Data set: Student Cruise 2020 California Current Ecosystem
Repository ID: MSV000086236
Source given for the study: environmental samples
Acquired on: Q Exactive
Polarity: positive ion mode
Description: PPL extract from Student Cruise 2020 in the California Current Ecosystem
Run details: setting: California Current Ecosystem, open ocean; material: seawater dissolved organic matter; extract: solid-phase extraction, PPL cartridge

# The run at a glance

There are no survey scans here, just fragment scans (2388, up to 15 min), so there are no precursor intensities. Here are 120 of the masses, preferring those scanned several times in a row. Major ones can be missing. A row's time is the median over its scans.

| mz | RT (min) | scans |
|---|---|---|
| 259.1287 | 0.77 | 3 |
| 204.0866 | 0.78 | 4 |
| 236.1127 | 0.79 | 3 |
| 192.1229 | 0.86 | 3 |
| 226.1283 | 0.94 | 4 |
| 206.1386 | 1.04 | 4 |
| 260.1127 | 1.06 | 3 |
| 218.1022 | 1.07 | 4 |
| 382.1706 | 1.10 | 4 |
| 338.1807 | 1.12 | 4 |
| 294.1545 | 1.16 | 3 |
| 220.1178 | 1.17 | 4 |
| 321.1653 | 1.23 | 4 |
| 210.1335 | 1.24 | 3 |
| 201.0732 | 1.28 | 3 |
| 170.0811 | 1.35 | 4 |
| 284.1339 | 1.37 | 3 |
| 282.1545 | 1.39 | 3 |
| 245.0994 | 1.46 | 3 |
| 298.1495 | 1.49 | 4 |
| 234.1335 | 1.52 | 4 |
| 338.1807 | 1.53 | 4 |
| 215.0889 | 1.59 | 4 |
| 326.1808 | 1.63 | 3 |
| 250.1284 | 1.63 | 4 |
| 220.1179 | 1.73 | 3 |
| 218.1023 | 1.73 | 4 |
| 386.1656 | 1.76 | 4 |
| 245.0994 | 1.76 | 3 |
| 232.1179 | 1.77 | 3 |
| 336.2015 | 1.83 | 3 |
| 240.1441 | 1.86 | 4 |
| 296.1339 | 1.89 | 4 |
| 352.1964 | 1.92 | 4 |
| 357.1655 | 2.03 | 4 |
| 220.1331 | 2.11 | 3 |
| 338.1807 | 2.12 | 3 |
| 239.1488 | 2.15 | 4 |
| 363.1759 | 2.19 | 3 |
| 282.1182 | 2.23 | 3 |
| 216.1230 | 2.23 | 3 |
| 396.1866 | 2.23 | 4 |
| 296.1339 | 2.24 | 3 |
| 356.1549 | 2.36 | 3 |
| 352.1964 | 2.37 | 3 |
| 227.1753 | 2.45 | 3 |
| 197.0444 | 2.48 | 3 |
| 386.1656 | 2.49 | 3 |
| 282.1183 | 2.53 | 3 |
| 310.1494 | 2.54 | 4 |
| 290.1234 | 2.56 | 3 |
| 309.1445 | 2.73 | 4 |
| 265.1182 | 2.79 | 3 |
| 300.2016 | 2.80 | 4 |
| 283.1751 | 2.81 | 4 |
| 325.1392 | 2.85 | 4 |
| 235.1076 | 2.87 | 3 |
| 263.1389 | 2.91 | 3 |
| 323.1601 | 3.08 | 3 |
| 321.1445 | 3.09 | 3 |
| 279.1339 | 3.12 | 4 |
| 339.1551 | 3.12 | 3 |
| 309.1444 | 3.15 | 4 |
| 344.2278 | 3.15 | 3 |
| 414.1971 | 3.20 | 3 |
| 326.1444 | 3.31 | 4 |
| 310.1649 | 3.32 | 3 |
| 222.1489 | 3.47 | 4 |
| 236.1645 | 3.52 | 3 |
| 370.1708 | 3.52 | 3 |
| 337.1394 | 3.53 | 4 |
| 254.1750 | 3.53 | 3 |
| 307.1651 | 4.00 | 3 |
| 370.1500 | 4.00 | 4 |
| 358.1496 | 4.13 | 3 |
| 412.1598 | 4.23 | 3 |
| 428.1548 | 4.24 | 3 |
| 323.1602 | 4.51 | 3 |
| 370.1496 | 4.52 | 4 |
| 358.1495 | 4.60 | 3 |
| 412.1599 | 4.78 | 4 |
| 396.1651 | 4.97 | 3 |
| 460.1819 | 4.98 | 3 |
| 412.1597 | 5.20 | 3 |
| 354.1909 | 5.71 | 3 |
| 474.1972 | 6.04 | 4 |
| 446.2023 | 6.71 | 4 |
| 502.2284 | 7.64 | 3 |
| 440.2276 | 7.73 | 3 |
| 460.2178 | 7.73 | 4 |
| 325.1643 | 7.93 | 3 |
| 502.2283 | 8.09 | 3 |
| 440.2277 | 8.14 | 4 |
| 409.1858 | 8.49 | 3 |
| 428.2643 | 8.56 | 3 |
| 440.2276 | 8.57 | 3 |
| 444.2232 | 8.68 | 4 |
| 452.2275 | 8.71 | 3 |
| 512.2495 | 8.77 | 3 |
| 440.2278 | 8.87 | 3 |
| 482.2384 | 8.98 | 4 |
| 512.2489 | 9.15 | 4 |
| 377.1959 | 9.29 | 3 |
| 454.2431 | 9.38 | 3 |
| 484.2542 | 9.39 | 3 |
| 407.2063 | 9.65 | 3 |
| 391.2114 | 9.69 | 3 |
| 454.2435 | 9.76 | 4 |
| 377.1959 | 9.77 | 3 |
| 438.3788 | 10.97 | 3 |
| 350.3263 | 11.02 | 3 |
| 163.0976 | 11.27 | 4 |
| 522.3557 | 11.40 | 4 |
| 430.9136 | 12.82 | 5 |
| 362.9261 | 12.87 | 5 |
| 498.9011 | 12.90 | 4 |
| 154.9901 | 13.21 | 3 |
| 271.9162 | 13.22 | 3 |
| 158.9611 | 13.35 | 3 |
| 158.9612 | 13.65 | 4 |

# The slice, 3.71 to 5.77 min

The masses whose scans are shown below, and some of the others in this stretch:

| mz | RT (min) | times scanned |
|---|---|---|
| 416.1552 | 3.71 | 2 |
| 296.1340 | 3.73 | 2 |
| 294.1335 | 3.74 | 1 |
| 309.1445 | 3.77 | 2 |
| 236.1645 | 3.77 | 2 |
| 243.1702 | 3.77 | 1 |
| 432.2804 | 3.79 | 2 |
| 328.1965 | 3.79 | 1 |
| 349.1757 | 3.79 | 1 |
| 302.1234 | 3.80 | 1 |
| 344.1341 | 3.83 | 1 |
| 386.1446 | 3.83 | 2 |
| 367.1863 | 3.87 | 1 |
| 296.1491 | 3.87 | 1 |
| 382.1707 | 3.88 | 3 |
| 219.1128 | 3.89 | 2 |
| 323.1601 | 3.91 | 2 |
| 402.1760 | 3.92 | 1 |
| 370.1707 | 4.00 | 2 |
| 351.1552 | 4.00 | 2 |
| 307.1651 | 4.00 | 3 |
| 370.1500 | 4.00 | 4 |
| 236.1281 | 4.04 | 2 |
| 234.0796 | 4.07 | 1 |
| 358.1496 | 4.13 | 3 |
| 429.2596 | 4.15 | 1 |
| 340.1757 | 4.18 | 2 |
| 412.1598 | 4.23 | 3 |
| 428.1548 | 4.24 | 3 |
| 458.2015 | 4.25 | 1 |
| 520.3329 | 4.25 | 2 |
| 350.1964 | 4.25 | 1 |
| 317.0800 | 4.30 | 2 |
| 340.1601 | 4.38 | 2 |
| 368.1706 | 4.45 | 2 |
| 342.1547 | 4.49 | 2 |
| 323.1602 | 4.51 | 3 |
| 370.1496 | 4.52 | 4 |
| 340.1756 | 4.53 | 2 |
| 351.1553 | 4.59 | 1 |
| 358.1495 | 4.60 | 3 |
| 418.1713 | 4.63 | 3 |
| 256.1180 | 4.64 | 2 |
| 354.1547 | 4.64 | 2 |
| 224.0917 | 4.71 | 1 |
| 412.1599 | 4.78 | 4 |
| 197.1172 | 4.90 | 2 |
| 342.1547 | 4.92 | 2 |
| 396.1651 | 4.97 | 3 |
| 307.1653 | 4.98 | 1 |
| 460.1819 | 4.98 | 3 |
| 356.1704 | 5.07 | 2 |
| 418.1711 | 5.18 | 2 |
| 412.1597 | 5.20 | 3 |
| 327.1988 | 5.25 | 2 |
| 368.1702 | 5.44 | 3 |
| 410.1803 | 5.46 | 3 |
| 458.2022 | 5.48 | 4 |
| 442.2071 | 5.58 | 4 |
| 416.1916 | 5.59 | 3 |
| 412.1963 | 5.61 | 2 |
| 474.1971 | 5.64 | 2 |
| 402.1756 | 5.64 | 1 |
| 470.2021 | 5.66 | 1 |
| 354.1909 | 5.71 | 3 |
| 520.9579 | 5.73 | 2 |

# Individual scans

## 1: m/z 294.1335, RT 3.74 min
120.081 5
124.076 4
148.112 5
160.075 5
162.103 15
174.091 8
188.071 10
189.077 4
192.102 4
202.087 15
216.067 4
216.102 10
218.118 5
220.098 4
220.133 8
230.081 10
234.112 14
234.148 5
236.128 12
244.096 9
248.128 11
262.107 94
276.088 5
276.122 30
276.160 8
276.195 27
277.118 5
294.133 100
Tentative composition C15H20NO5+. This ion alone may not settle the call.

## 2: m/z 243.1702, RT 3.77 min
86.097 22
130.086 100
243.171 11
Ion C12H23N2O3+, likely [M+H]+ of C12H22N2O3; structure open. Class: Carboxylic acids and derivatives.
Peaks: m/z 86.097 C5H12N+; m/z 130.086 C6H12NO2+; m/z 243.171 C12H23N2O3+ precursor

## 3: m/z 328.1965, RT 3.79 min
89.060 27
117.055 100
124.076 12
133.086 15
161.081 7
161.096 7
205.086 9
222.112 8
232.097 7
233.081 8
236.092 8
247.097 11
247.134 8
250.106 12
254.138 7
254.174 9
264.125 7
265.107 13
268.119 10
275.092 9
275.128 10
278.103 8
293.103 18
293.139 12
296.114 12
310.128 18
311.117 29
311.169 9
Ion C13H30NO8+, likely [M+NH4]+ of C13H26O8; structure open.
Ranked candidates for C13H26O8 [M+NH4]+: COC(=O)COCCOCCOCCOCCOCCO: 0.18; something else: 0.82
Peaks: m/z 89.060 C4H9O2+; m/z 117.055 C5H9O3+; m/z 133.086 C6H13O3+; m/z 161.081 C7H13O4+; m/z 161.096 C11H13O+

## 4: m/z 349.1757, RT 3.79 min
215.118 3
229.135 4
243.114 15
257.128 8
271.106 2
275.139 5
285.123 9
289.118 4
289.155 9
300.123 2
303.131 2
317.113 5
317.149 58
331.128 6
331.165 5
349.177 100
Ion C18H25N2O5+, likely [M+H]+ of C18H24N2O5; structure open.

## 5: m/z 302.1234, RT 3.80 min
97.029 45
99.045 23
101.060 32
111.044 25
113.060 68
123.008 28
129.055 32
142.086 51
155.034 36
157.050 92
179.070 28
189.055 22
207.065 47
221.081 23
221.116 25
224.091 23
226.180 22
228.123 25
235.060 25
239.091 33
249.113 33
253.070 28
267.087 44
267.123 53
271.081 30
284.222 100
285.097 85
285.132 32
Composition C13H20NO7+; not identified further.
Peaks: m/z 97.029 C5H5O2+; m/z 99.045 C5H7O2+; m/z 101.060 C5H9O2+; m/z 111.044 C6H7O2+; m/z 113.060 C6H9O2+; m/z 129.055 C6H9O3+; m/z 155.034 C7H7O4+; m/z 157.050 C7H9O4+; m/z 179.070 C10H11O3+; m/z 189.055 C11H9O3+; m/z 207.065 C11H11O4+; m/z 221.081 C12H13O4+; m/z 228.123 C11H18NO4+ loss of C2H2O3; m/z 235.060 C12H11O5+; m/z 253.070 C12H13O6+; m/z 267.087 C13H15O6+ loss of H2O + NH3; m/z 271.081 C12H15O7+ loss of CH5N; m/z 285.097 C13H17O7+ loss of NH3

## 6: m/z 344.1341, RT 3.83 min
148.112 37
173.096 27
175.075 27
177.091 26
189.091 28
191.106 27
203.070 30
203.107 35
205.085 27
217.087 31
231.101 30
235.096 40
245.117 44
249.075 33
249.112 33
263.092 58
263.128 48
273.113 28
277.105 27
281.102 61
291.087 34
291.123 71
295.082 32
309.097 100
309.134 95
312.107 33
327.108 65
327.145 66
Composition C15H22NO8+; not identified further.
Peaks: m/z 173.096 C12H13O+; m/z 175.075 C11H11O2+; m/z 177.091 C11H13O2+; m/z 189.091 C12H13O2+; m/z 203.070 C12H11O3+; m/z 203.107 C13H15O2+; m/z 217.087 C13H13O3+; m/z 249.112 C14H17O4+ loss of CH5NO4; m/z 263.092 C14H15O5+; m/z 281.102 C14H17O6+ loss of CH5NO2; m/z 291.087 C15H15O6+ loss of 2 H2O + NH3; m/z 295.082 C14H15O7+; m/z 309.097 C15H17O7+ loss of H2O + NH3; m/z 327.108 C15H19O8+ loss of NH3

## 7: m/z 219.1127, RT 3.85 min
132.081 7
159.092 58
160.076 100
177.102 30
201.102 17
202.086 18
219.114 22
Ion C12H15N2O2+, likely [M+H]+ of C12H14N2O2; structure open. Class: Indoles and derivatives.
Ranked candidates for C12H14N2O2 [M+H]+: N-Acetylserotonin, CC(=O)NCCc1c[nH]c2ccc(O)cc12: 0.11; 3a-acetoxyl-1,2,3,3a,8,8a-hexahydropyrrolo-[2,3-b]indol, CC(=O)OC12CCNC1Nc1ccccc12: 0.03; something else: 0.86
Peaks: m/z 132.081 C9H10N+ loss of C3H5NO2; m/z 159.092 C10H11N2+ loss of C2H4O2; m/z 160.076 C10H10NO+ loss of C2H5NO; m/z 177.102 C10H13N2O+ loss of C2H2O; m/z 201.102 C12H13N2O+ loss of H2O; m/z 202.086 C12H12NO2+ loss of NH3; m/z 219.114 C12H15N2O2+ precursor

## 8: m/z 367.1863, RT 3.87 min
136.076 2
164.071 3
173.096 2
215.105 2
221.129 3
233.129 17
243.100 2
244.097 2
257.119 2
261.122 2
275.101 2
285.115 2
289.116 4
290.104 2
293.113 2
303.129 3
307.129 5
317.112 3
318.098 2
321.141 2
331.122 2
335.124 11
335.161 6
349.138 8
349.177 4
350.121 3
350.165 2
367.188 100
Tentative composition C18H27N2O6+.

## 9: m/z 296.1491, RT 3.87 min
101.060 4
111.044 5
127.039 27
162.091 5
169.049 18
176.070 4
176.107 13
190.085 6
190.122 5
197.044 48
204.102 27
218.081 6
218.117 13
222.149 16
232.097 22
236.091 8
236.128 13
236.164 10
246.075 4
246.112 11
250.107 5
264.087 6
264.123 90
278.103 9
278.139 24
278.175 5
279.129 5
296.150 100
Composition C15H22NO5+; not identified further.
Peaks: m/z 101.060 C5H9O2+; m/z 111.044 C6H7O2+; m/z 127.039 C6H7O3+; m/z 162.091 C10H12NO+; m/z 169.049 C8H9O4+; m/z 176.107 C11H14NO+; m/z 190.122 C12H16NO+; m/z 197.044 C9H9O5+ loss of C6H13N; m/z 204.102 C12H14NO2+ loss of C3H8O3; m/z 218.081 C12H12NO3+; m/z 218.117 C13H16NO2+ loss of C2H6O3; m/z 222.149 C13H20NO2+ loss of C2H2O3; m/z 232.097 C13H14NO3+; m/z 236.128 C13H18NO3+ loss of C2H4O2; m/z 246.112 C14H16NO3+; m/z 250.107 C13H16NO4+ loss of C2H6O; m/z 264.123 C14H18NO4+ loss of CH4O; m/z 278.139 C15H20NO4+ loss of H2O; m/z 296.150 C15H22NO5+ precursor

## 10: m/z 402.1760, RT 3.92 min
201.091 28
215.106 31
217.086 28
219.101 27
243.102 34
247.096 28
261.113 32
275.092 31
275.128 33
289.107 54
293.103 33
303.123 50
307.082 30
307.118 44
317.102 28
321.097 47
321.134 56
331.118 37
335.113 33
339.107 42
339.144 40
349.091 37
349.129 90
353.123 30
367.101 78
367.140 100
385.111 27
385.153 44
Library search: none. No formula scored well. Neutral losses: H2O + NH3 to 367.140.

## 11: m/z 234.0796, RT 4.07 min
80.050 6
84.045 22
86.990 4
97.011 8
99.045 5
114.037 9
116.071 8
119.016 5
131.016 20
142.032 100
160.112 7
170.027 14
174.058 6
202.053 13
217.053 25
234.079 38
Ion C9H16NO4S+, likely [M+H]+ of C9H15NO4S; structure open. Class: Carboxylic acids and derivatives.
Peaks: m/z 80.050 C5H6N+; m/z 84.045 C4H6NO+; m/z 86.990 C3H3OS+; m/z 97.011 C5H5S+; m/z 99.045 C5H7O2+; m/z 114.037 C5H8NS+; m/z 116.071 C5H10NO2+; m/z 119.016 C4H7O2S+; m/z 131.016 C5H7O2S+; m/z 142.032 C6H8NOS+ loss of C3H8O3; m/z 170.027 C7H8NO2S+; m/z 174.058 C7H12NO2S+ loss of C2H4O2; m/z 202.053 C8H12NO3S+ loss of CH4O; m/z 217.053 C9H13O4S+ loss of NH3; m/z 234.079 C9H16NO4S+ precursor

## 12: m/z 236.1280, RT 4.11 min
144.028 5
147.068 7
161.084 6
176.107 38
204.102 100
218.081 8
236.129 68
Ion C13H18NO3+, likely [M+H]+ of C13H17NO3; structure open.
Peaks: m/z 176.107 C11H14NO+ loss of C2H4O2; m/z 204.102 C12H14NO2+ loss of CH4O; m/z 236.129 C13H18NO3+ precursor

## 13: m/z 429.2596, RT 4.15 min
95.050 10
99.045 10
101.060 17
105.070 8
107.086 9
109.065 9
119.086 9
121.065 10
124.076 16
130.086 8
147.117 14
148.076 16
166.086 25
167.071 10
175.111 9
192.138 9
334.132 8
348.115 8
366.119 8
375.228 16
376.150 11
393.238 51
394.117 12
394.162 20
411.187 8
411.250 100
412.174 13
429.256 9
Ion C21H37N2O7+, likely [M+H]+ of C21H36N2O7; structure open.
Peaks: m/z 95.050 C6H7O+; m/z 99.045 C5H7O2+; m/z 101.060 C5H9O2+; m/z 105.070 C8H9+; m/z 107.086 C8H11+; m/z 109.065 C7H9O+; m/z 119.086 C9H11+; m/z 121.065 C8H9O+; m/z 124.076 C7H10NO+; m/z 130.086 C6H12NO2+; m/z 147.117 C11H15+; m/z 148.076 C9H10NO+; m/z 166.086 C9H12NO2+; m/z 167.071 C9H11O3+; m/z 375.228 C21H31N2O4+ loss of 3 H2O; m/z 393.238 C21H33N2O5+ loss of 2 H2O; m/z 411.250 C21H35N2O6+ loss of H2O; m/z 429.256 C21H37N2O7+ precursor

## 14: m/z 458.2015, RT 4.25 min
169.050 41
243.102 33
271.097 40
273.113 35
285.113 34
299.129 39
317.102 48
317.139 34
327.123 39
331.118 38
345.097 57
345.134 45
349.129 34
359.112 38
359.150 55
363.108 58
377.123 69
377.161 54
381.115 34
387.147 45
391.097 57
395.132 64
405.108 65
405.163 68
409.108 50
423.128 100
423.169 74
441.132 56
Composition C21H32NO10+; not identified further.

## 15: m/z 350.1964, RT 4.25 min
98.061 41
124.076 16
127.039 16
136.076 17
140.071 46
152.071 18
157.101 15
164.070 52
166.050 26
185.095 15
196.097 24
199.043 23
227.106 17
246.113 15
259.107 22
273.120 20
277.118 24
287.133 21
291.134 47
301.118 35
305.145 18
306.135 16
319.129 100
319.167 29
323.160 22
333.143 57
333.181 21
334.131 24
Tentative composition C19H28NO5+. Much of the strong signal is not assigned to this ion.

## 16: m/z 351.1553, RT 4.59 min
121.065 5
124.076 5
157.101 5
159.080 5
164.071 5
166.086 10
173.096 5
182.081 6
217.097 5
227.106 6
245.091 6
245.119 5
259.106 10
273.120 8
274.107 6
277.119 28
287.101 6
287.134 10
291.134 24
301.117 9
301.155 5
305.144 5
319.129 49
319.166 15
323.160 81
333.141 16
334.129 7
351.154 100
Tentative composition C17H23N2O6+.
Peaks: m/z 121.065 C8H9O+; m/z 124.076 C7H10NO+; m/z 157.101 C12H13+; m/z 159.080 C11H11O+; m/z 164.071 C9H10NO2+; m/z 166.086 C9H12NO2+; m/z 173.096 C12H13O+; m/z 182.081 C9H12NO3+; m/z 217.097 C12H13N2O2+; m/z 259.106 C11H17NO6+•; m/z 274.107 C15H16NO4+ loss of C2H7NO2; m/z 277.119 C14H17N2O4+ loss of C3H6O2; m/z 291.134 C15H19N2O4+ loss of C2H4O2; m/z 323.160 C16H23N2O5+ loss of CO; m/z 334.129 C17H20NO6+ loss of NH3; m/z 351.154 C17H23N2O6+ precursor

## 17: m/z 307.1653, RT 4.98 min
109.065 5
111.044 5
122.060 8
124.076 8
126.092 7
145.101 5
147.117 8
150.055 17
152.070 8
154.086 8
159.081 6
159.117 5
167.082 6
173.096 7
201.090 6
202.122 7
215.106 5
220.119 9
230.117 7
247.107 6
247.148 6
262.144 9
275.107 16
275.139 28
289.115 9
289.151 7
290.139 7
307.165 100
Tentative composition C16H23N2O4+. The call may need more than this one scan.
Ranked candidates for C16H22N2O4 [M+H]+: COC(=O)C(CCC(=O)NCCc1ccccc1)NC(C)=O (in silico): 0.13; something else: 0.87
Peaks: m/z 109.065 C7H9O+; m/z 111.044 C6H7O2+; m/z 122.060 C7H8NO+; m/z 124.076 C7H10NO+; m/z 126.092 C7H12NO+; m/z 145.101 C11H13+; m/z 147.117 C11H15+; m/z 150.055 C8H8NO2+; m/z 152.070 C8H10NO2+; m/z 154.086 C8H12NO2+; m/z 159.081 C11H11O+; m/z 159.117 C12H15+; m/z 167.082 C8H11N2O2+; m/z 173.096 C12H13O+; m/z 230.117 C14H16NO2+ loss of C2H7NO2; m/z 262.144 C15H20NO3+ loss of CH3NO; m/z 275.139 C15H19N2O3+ loss of CH4O; m/z 290.139 C16H20NO4+ loss of NH3; m/z 307.165 C16H23N2O4+ precursor

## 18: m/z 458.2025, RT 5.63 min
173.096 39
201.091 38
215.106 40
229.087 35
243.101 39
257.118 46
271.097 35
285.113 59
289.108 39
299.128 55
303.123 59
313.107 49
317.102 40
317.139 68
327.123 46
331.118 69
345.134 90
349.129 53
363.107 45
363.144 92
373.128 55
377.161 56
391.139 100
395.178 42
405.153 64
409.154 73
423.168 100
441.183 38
Ion C21H32NO10+, likely [M+NH4]+ of C21H28O10; structure open.
Peaks: m/z 173.096 C12H13O+; m/z 201.091 C13H13O2+; m/z 215.106 C14H15O2+; m/z 229.087 C14H13O3+; m/z 299.128 C18H19O4+; m/z 313.107 C18H17O5+; m/z 317.139 C18H21O5+; m/z 327.123 C19H19O5+; m/z 331.118 C18H19O6+; m/z 345.134 C19H21O6+; m/z 349.129 C18H21O7+; m/z 363.144 C19H23O7+; m/z 373.128 C20H21O7+; m/z 377.161 C20H25O7+; m/z 391.139 C20H23O8+

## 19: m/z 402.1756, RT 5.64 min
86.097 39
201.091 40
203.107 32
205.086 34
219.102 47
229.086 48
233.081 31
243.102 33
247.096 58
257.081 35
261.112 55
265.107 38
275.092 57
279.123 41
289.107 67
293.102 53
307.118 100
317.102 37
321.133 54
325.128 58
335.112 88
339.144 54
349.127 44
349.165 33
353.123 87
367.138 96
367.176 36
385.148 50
Composition C18H28NO9+; not identified further.
Peaks: m/z 201.091 C13H13O2+; m/z 203.107 C13H15O2+; m/z 205.086 C12H13O3+; m/z 219.102 C13H15O3+; m/z 243.102 C15H15O3+; m/z 257.081 C15H13O4+; m/z 261.112 C15H17O4+; m/z 265.107 C14H17O5+; m/z 275.092 C15H15O5+; m/z 279.123 C15H19O5+; m/z 289.107 C16H17O5+; m/z 293.102 C15H17O6+; m/z 307.118 C16H19O6+; m/z 321.133 C17H21O6+; m/z 339.144 C17H23O7+ loss of CH5NO2

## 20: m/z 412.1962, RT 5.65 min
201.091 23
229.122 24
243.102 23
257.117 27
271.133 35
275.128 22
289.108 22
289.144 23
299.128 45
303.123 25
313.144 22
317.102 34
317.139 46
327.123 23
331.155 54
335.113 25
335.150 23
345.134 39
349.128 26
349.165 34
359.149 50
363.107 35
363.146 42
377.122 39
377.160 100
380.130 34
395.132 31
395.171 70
Composition C20H30NO8+; not identified further.
Peaks: m/z 201.091 C13H13O2+; m/z 229.122 C15H17O2+; m/z 271.133 C17H19O3+; m/z 275.128 C16H19O4+; m/z 289.144 C17H21O4+; m/z 299.128 C18H19O4+; m/z 303.123 C17H19O5+; m/z 313.144 C19H21O4+; m/z 317.102 C17H17O6+; m/z 317.139 C18H21O5+; m/z 327.123 C19H19O5+; m/z 331.155 C19H23O5+; m/z 335.113 C17H19O7+; m/z 335.150 C18H23O6+ loss of C2H7NO2; m/z 345.134 C19H21O6+; m/z 349.165 C19H25O6+ loss of CH5NO2; m/z 359.149 C20H23O6+ loss of 2 H2O + NH3; m/z 363.146 C19H23O7+; m/z 377.160 C20H25O7+ loss of H2O + NH3; m/z 395.171 C20H27O8+ loss of NH3

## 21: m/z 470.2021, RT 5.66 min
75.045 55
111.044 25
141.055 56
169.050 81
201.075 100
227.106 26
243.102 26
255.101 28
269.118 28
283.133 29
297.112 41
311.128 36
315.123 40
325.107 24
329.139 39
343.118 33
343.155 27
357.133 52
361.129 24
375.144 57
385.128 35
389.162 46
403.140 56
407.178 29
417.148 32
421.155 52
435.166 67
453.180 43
Ion C22H32NO10+, likely [M+NH4]+ of C22H28O10; structure open.
Peaks: m/z 75.045 C3H7O2+; m/z 111.044 C6H7O2+; m/z 141.055 C7H9O3+; m/z 169.050 C8H9O4+; m/z 201.075 C9H13O5+; m/z 227.106 C15H15O2+; m/z 243.102 C15H15O3+; m/z 311.128 C19H19O4+; m/z 325.107 C19H17O5+; m/z 329.139 C19H21O5+; m/z 343.118 C19H19O6+; m/z 343.155 C20H23O5+; m/z 361.129 C19H21O7+; m/z 375.144 C20H23O7+; m/z 385.128 C21H21O7+; m/z 403.140 C21H23O8+; m/z 435.166 C22H27O9+ loss of H2O + NH3

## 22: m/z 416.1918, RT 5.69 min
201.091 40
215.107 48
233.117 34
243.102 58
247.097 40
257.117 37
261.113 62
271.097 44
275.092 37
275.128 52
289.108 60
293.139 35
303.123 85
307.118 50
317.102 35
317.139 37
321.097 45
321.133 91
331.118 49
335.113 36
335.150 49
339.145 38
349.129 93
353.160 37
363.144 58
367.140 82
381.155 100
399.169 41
Ion C19H30NO9+, likely [M+NH4]+ of C19H26O9; structure open.
Peaks: m/z 201.091 C13H13O2+; m/z 215.107 C14H15O2+; m/z 257.117 C16H17O3+; m/z 271.097 C16H15O4+; m/z 275.128 C16H19O4+; m/z 289.108 C16H17O5+; m/z 293.139 C16H21O5+; m/z 303.123 C17H19O5+; m/z 307.118 C16H19O6+; m/z 317.102 C17H17O6+; m/z 317.139 C18H21O5+; m/z 321.097 C16H17O7+; m/z 321.133 C17H21O6+; m/z 331.118 C18H19O6+; m/z 335.113 C17H19O7+; m/z 335.150 C18H23O6+; m/z 339.145 C17H23O7+ loss of C2H7NO2; m/z 349.129 C18H21O7+; m/z 353.160 C18H25O7+ loss of CH5NO2; m/z 363.144 C19H23O7+ loss of 2 H2O + NH3; m/z 367.140 C18H23O8+; m/z 381.155 C19H25O8+ loss of H2O + NH3

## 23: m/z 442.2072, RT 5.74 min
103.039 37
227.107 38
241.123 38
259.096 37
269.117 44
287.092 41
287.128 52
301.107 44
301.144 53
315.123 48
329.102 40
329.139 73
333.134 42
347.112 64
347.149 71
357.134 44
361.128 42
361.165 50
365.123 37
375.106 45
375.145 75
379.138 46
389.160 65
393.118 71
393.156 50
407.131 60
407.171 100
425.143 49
Ion C21H32NO9+, likely [M+NH4]+ of C21H28O9; structure open.
Peaks: m/z 103.039 C4H7O3+; m/z 227.107 C15H15O2+; m/z 241.123 C16H17O2+; m/z 301.144 C18H21O4+; m/z 315.123 C18H19O5+; m/z 329.139 C19H21O5+; m/z 333.134 C18H21O6+; m/z 347.149 C19H23O6+; m/z 357.134 C20H21O6+; m/z 361.165 C20H25O6+; m/z 375.145 C20H23O7+; m/z 389.160 C21H25O7+ loss of 2 H2O + NH3; m/z 393.156 C20H25O8+; m/z 407.171 C21H27O8+ loss of H2O + NH3

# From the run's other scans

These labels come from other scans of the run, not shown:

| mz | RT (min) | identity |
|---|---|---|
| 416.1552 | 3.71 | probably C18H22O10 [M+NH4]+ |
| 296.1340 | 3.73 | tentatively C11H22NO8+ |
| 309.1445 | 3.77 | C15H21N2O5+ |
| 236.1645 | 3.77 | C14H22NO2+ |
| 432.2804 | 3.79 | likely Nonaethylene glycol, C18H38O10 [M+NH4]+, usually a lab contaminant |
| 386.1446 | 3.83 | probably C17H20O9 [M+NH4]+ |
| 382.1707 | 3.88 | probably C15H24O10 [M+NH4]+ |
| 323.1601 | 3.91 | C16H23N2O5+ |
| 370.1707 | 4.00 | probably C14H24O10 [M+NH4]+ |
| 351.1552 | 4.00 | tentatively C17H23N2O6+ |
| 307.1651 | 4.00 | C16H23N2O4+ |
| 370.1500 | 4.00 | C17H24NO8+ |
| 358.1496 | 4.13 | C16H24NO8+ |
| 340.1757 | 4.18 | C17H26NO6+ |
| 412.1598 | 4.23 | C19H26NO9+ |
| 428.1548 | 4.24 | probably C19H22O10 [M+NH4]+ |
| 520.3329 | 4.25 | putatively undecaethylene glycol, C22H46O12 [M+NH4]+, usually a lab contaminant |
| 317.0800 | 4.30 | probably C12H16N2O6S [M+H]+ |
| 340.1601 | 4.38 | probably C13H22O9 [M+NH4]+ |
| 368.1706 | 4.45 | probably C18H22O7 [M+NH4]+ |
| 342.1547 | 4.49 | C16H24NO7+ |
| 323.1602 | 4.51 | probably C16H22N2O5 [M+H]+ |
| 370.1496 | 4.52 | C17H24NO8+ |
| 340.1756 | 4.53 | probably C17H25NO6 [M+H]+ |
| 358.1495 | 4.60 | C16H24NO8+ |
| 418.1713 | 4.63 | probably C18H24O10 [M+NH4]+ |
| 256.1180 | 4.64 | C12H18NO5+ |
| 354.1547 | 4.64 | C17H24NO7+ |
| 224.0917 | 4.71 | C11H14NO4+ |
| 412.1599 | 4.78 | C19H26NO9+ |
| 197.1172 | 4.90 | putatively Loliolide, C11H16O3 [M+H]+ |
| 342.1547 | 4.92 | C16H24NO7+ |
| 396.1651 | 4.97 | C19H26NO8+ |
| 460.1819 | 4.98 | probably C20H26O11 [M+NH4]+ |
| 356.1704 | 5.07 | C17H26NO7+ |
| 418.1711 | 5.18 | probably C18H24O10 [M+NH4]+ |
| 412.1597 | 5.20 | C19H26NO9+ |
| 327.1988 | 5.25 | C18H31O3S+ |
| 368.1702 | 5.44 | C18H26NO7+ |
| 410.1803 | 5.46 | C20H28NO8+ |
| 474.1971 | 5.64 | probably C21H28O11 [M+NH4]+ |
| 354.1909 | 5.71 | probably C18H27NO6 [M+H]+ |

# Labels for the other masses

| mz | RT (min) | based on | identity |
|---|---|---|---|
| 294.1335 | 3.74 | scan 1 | tentatively C15H20NO5+ |
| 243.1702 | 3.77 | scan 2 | probably C12H22N2O3 [M+H]+ |
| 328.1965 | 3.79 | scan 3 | probably C13H26O8 [M+NH4]+ |
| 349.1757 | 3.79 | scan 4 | probably C18H24N2O5 [M+H]+ |
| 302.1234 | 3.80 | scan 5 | C13H20NO7+ |
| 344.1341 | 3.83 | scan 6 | C15H22NO8+ |
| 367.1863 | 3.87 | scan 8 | tentatively C18H27N2O6+ |
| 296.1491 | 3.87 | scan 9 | C15H22NO5+ |
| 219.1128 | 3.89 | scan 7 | probably C12H14N2O2 [M+H]+ |
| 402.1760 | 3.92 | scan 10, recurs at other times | unlabelled (perhaps background, or a peak's tail) |
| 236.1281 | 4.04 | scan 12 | probably C13H17NO3 [M+H]+ |
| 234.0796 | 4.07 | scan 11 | probably C9H15NO4S [M+H]+ |
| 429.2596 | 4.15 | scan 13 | probably C21H36N2O7 [M+H]+ |
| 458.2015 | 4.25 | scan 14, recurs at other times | probably C21H32NO10+ (perhaps background, or a peak's tail) |
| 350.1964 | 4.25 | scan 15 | tentatively C19H28NO5+ (the spectrum may be mixed) |
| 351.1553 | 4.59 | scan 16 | tentatively C17H23N2O6+ |
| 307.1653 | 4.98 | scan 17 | tentatively C16H23N2O4+ |
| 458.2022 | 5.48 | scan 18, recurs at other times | probably C21H28O10 [M+NH4]+ (perhaps background, or a peak's tail) |
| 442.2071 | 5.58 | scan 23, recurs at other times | probably C21H28O9 [M+NH4]+ (perhaps background, or a peak's tail) |
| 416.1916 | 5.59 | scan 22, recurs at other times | probably C19H26O9 [M+NH4]+ (perhaps background, or a peak's tail) |
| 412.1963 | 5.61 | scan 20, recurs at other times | C20H30NO8+ (perhaps background, or a peak's tail) |
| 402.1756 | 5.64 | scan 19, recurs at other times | C18H28NO9+ (perhaps background, or a peak's tail) |
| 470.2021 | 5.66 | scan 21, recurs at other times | probably C22H28O10 [M+NH4]+ (perhaps background, or a peak's tail) |
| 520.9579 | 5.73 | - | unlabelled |